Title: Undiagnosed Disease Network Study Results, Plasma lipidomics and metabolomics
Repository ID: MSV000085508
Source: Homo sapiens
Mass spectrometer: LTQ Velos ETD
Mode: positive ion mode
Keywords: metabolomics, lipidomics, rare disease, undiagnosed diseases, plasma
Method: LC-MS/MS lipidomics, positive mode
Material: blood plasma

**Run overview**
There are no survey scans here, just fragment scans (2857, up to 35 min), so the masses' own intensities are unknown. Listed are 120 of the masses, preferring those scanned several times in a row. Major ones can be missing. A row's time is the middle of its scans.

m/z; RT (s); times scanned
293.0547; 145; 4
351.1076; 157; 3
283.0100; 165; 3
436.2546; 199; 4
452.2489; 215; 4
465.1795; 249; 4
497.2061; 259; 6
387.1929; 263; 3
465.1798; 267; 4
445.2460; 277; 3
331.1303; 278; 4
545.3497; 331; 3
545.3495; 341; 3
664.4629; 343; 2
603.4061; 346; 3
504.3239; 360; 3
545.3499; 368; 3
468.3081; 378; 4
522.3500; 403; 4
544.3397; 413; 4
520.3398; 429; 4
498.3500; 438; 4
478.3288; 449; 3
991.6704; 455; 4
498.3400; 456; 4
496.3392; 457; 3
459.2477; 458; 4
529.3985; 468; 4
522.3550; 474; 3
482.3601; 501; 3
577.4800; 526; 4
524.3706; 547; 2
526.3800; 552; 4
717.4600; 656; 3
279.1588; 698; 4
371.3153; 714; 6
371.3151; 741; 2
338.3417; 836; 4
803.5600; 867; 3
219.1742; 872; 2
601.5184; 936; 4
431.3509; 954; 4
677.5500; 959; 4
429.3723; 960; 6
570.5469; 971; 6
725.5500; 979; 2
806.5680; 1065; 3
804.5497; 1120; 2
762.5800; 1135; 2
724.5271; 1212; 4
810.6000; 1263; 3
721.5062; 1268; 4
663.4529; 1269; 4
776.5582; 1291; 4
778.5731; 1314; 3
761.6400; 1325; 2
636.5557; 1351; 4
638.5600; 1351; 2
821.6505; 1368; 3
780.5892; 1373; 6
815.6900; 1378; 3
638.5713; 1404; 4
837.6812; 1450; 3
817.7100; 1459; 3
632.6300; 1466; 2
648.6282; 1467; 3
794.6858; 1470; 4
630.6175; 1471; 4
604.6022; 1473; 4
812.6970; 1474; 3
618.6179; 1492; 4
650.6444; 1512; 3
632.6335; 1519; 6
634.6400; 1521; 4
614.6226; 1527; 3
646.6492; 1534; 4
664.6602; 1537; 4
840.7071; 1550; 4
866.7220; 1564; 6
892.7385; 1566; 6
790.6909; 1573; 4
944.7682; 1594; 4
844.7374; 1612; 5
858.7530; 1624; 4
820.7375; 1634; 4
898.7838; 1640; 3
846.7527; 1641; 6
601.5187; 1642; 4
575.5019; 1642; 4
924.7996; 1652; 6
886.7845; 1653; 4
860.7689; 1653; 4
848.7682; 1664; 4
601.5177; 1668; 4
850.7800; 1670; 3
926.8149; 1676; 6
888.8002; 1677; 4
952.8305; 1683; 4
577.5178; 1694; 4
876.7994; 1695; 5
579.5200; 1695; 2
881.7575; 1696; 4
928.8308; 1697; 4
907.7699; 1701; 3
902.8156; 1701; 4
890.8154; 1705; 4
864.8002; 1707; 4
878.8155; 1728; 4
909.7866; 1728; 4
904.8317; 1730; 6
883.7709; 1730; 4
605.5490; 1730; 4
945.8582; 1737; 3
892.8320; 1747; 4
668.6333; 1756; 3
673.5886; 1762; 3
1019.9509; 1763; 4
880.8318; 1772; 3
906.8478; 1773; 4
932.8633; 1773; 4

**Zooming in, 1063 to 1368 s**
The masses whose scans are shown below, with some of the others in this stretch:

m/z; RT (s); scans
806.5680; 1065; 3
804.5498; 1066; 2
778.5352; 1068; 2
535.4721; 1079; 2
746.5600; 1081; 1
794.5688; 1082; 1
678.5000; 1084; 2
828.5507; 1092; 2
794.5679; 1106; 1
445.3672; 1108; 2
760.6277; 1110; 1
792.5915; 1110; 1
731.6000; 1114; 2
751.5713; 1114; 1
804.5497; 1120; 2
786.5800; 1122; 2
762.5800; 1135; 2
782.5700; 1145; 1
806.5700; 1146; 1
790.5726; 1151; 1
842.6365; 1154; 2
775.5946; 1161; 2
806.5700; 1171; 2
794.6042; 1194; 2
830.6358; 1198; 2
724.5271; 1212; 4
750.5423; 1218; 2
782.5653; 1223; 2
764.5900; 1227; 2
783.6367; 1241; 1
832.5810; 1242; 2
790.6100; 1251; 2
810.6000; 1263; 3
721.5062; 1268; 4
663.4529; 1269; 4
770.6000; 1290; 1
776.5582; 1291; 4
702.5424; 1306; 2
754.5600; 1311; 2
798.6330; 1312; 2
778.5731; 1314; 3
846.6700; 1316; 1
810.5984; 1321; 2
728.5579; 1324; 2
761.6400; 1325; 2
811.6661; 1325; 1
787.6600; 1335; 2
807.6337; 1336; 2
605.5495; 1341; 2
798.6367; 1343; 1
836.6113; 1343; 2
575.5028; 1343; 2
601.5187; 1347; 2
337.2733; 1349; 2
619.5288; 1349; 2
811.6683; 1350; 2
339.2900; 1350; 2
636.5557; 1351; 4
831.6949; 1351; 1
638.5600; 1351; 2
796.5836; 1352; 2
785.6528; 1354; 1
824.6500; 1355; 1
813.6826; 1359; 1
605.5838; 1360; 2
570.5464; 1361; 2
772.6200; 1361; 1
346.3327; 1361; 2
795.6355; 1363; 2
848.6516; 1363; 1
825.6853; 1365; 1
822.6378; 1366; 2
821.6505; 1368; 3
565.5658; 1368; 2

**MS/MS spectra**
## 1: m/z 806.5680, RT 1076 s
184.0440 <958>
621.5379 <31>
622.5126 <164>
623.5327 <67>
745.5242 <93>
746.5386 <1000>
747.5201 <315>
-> Best ion formula, uncertain: C46H81NO8P+. Estimated probability 0.74.
Fragment ions: 747.5201: C43H74NO7P+•

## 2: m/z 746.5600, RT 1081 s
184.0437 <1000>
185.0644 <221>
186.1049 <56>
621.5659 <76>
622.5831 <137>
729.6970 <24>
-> Ranked ion formulas (unconfirmed): C41H82NO6P2+ 0.67. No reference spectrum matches.

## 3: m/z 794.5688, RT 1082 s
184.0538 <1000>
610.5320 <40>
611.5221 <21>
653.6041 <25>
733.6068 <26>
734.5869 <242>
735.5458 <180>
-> Best ion formula, uncertain: C45H81NO8P+. A better scan would help confirm this.

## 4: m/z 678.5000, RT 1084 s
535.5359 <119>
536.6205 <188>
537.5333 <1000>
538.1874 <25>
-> Likely inorganic or metal-containing ion. Estimated probability 0.80.

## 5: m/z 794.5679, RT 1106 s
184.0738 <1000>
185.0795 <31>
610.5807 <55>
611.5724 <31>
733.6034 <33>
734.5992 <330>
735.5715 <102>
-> Best ion formula, uncertain: C45H81NO8P+. Estimated probability 0.71. Likely class: Glycerophospholipids.
Fragment ions: 184.0738: C5H15NO4P+; 735.5715: C44H80O6P+ loss of CHNO2

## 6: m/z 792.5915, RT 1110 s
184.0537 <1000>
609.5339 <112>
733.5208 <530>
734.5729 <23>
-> Best ion formula, uncertain: C46H83NO7P+. A better scan would help confirm this.

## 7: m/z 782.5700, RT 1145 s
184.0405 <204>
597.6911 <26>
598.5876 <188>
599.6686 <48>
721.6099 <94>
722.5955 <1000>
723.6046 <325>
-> Best ion formula, uncertain: C44H81NO8P+.

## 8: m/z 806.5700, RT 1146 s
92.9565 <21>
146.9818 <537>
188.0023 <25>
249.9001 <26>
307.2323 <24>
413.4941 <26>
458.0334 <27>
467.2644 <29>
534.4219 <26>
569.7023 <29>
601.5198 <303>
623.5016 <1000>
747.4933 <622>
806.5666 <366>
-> Best ion formula, uncertain: C44H82NNaO8P+. Estimated probability 0.74. Likely class: Glycerophospholipids.
Fragment ions: 146.9818: C2H5NaO4P+; 601.5198: C39H69O4+; 747.4933: C41H73NaO8P+ loss of C3H9N; 806.5666: C44H82NNaO8P+ (precursor)

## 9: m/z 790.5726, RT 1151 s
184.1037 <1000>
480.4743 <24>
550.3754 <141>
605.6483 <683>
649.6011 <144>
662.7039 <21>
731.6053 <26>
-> Best ion formula, uncertain: C46H81NO7P+. A better scan would help confirm this. Some main peaks are unassigned, so the spectrum may be mixed.

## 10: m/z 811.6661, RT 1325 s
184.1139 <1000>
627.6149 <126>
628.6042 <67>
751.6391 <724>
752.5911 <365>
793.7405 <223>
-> Ion formula C47H92N2O6P+; adduct and structure open. A better scan would help confirm this.

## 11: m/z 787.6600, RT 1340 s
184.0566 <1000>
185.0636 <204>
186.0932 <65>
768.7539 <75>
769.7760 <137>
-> Best ion formula, uncertain: C45H90N2O6P+. The selected precursor is its M+2 isotope peak.

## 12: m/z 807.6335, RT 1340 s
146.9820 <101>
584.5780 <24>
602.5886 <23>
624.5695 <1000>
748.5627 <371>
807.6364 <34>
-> Tentatively the lipid SM 40:2;O2 (C45H89N2O6P, [M+Na]+). Estimated probability 0.51.
Fragment ions: 146.9820: C2H5NaO4P+; 748.5627: C42H80NNaO6P+ loss of C3H9N; 807.6364: C45H89N2NaO6P+ (precursor)

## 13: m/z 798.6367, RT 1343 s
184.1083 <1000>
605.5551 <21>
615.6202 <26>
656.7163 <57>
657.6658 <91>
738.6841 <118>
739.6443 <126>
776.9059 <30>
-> Best ion formula, uncertain: C46H89NO7P+. A better scan would help confirm this.

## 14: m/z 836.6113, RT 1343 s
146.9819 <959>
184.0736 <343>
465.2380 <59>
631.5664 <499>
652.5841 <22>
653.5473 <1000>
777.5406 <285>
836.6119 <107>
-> Tentatively the lipid PC 38:2 (C46H88NO8P, [M+Na]+). This ion alone may not settle the call. Estimated probability 0.55.
Fragment ions: 146.9819: C2H5NaO4P+; 465.2380: C23H39NaO6P+; 631.5664: C41H75O4+; 777.5406: C43H79NaO8P+ loss of C3H9N; 836.6119: C46H88NNaO8P+ (precursor)

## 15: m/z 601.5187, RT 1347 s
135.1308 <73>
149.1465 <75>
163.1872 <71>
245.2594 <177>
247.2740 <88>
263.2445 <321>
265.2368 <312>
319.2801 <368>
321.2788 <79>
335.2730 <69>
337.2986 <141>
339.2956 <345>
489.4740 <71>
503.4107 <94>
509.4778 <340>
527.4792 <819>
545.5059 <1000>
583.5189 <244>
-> Best ion formula, uncertain: C39H69O4+. Some main peaks are unassigned, so the spectrum may be mixed.

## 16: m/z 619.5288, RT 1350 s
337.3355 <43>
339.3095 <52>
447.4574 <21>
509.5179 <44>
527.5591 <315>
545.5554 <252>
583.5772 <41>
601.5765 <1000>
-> Likely inorganic or metal-containing ion. Estimated probability 0.80.

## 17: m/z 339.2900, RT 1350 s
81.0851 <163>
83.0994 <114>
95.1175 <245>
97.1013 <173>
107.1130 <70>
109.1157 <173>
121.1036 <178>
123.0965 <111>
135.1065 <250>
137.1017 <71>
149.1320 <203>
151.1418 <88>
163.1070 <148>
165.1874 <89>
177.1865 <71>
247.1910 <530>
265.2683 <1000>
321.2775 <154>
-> Ion formula C21H39O3+; adduct and structure open. A better scan would help confirm this. Some main peaks are unassigned, so the spectrum may be mixed.

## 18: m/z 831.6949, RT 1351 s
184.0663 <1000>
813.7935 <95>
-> Best ion formula, uncertain: C47H96N2O7P+. A better scan would help confirm this.

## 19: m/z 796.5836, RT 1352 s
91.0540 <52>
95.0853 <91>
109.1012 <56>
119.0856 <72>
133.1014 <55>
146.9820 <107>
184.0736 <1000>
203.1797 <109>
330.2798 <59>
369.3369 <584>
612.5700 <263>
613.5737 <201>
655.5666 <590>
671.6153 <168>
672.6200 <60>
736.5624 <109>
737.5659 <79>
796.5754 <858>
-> Precursor loses C2H4O2 to 736.5624, C2H8NO4P to 655.5666. By mass alone: 133.1014 C10H13+, 119.0856 C9H11+, 109.1012 C8H13+, 95.0853 C7H11+, 91.0540 C7H7+. No formula scored well. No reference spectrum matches.

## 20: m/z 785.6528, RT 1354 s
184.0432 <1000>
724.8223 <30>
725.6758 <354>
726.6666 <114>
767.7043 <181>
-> Ion C45H90N2O6P+, likely [M+H]+ of C45H89N2O6P; structure open. Estimated probability 0.83.

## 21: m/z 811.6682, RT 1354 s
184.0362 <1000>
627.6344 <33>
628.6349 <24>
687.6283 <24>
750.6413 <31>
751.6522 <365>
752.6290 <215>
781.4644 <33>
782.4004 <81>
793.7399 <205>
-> Likely the lipid SM 42:3;O2 (C47H91N2O6P, [M+H]+). A better scan would help confirm this. Estimated probability 0.75.
Fragment ions: 184.0362: C4H11NO5P+; 752.6290: C45H87NO5P+ loss of C2H5NO

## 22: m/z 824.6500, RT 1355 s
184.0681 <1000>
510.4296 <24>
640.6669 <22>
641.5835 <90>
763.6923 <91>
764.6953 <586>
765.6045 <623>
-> Best ion formula, uncertain: C48H91NO7P+. A better scan would help confirm this. Some main peaks are unassigned, so the spectrum may be mixed.

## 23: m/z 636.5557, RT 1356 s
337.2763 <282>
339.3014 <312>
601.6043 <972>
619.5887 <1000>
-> Best ion formula, uncertain: C39H74NO5+. A better scan would help confirm this. Some main peaks are unassigned, so the spectrum may be mixed.

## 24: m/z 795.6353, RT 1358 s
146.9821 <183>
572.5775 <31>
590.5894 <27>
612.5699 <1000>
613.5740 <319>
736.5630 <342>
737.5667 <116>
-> Ion C44H89N2NaO6P+, likely [M+Na]+ of C44H89N2O6P; structure open. Estimated probability 0.78. Likely class: Sphingolipids.
Fragment ions: 146.9821: C2H5NaO4P+; 736.5630: C41H80NNaO6P+ loss of C3H9N

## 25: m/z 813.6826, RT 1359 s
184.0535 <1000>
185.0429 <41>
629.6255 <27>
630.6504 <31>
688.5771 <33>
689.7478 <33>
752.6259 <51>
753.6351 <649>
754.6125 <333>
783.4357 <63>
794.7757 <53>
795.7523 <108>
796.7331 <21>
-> Best ion formula, uncertain: C47H94N2O6P+. A better scan would help confirm this.

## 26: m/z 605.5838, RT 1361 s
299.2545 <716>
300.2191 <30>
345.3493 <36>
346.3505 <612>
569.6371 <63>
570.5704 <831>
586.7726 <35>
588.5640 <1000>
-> Likely inorganic or metal-containing ion. A better scan would help confirm this. Estimated probability 0.78.

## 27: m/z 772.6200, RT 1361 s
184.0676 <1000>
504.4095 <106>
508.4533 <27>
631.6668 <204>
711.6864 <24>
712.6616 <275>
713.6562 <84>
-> Best ion formula, uncertain: C44H87NO7P+. Some main peaks are unassigned, so the spectrum may be mixed.

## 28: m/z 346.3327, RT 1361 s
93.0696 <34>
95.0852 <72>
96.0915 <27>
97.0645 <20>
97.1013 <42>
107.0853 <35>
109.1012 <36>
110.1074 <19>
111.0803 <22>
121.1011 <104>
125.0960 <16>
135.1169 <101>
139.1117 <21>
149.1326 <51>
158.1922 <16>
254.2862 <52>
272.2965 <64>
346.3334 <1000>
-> By mass alone: 139.1117 C9H15O+, 135.1169 C10H15+, 125.0960 C8H13O+, 121.1011 C9H13+, 111.0803 C7H11O+, 109.1012 C8H13+, 107.0853 C8H11+, 97.1013 C7H13+, 97.0645 C6H9O+, 95.0852 C7H11+, 93.0696 C7H9+. No formula scored well. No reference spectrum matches.

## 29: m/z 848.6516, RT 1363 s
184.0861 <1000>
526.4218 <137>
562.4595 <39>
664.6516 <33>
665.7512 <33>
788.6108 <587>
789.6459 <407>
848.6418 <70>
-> Ion C50H91NO7P+, likely [M+H]+ of C50H90NO7P; structure open. A better scan would help confirm this. Estimated probability 0.74.
Fragment ions: 526.4218: C27H61NO6P+; 788.6108: C48H85O6P+•

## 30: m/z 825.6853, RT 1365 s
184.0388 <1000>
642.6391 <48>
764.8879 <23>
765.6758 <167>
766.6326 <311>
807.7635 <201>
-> Best ion formula, uncertain: C48H94N2O6P+. A better scan would help confirm this. Estimated probability 0.53.
Fragment ions: 184.0388: C11H6NO2+; 766.6326: C45H87N2O5P+•

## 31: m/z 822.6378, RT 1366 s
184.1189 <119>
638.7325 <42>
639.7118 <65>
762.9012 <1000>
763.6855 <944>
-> Best ion formula, uncertain: C48H89NO7P+. A better scan would help confirm this. Some main peaks are unassigned, so the spectrum may be mixed.

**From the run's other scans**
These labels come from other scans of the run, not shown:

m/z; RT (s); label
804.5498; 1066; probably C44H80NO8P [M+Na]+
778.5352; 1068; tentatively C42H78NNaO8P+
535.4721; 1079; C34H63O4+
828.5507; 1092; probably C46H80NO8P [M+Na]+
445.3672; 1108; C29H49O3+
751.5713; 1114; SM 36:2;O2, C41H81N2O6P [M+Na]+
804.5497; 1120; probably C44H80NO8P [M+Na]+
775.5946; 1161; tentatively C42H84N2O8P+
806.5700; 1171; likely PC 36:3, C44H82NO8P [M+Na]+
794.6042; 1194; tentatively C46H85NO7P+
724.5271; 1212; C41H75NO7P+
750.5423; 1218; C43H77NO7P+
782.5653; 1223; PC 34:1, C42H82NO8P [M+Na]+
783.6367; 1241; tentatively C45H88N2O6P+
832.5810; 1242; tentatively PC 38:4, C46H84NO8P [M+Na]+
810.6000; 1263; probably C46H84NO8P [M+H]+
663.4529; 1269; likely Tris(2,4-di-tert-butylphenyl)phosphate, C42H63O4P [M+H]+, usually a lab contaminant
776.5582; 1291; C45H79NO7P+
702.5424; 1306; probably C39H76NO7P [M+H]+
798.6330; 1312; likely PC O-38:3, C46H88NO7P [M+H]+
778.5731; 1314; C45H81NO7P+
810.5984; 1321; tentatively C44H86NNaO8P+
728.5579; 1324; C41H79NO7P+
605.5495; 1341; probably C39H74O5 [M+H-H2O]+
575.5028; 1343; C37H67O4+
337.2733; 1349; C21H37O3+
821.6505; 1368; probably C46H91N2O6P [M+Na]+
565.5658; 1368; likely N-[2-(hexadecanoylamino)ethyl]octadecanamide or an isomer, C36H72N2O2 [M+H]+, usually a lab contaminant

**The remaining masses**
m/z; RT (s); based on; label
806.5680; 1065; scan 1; tentatively C46H81NO8P+
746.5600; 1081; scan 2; no label
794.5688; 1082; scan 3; tentatively C45H81NO8P+
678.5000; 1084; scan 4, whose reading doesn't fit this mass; no label
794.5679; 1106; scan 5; tentatively C45H81NO8P+
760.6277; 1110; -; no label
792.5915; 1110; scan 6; tentatively C46H83NO7P+
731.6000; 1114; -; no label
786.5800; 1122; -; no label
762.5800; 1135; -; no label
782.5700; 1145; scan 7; tentatively C44H81NO8P+
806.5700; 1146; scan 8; tentatively C44H82NNaO8P+
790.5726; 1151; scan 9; tentatively C46H81NO7P+ (the spectrum may be mixed)
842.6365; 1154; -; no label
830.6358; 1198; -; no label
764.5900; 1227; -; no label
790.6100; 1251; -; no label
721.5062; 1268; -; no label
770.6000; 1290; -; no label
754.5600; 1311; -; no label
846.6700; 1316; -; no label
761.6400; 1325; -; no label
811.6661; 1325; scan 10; probably C47H92N2O6P+
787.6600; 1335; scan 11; perhaps an isotope peak of C45H90N2O6P+
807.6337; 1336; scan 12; tentatively SM 40:2;O2, C45H89N2O6P [M+Na]+
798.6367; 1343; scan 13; tentatively C46H89NO7P+
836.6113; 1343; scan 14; tentatively PC 38:2, C46H88NO8P [M+Na]+
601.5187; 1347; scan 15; tentatively C39H69O4+ (the spectrum may be mixed)
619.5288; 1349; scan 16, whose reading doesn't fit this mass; no label
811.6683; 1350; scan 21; likely SM 42:3;O2, C47H91N2O6P [M+H]+
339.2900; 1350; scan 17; probably C21H39O3+ (the spectrum may be mixed)
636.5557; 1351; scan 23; tentatively C39H74NO5+ (the spectrum may be mixed)
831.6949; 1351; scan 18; tentatively C47H96N2O7P+
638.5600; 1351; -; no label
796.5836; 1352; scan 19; no label
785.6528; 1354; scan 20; probably C45H89N2O6P [M+H]+
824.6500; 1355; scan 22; tentatively C48H91NO7P+ (the spectrum may be mixed)
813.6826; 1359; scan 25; tentatively C47H94N2O6P+
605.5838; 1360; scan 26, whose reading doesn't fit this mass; no label
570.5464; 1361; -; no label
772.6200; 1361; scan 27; tentatively C44H87NO7P+ (the spectrum may be mixed)
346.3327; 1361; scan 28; no label
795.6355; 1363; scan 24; probably C44H89N2O6P [M+Na]+
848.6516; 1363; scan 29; probably C50H90NO7P [M+H]+
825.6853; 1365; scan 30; tentatively C48H94N2O6P+
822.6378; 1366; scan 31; tentatively C48H89NO7P+ (the spectrum may be mixed)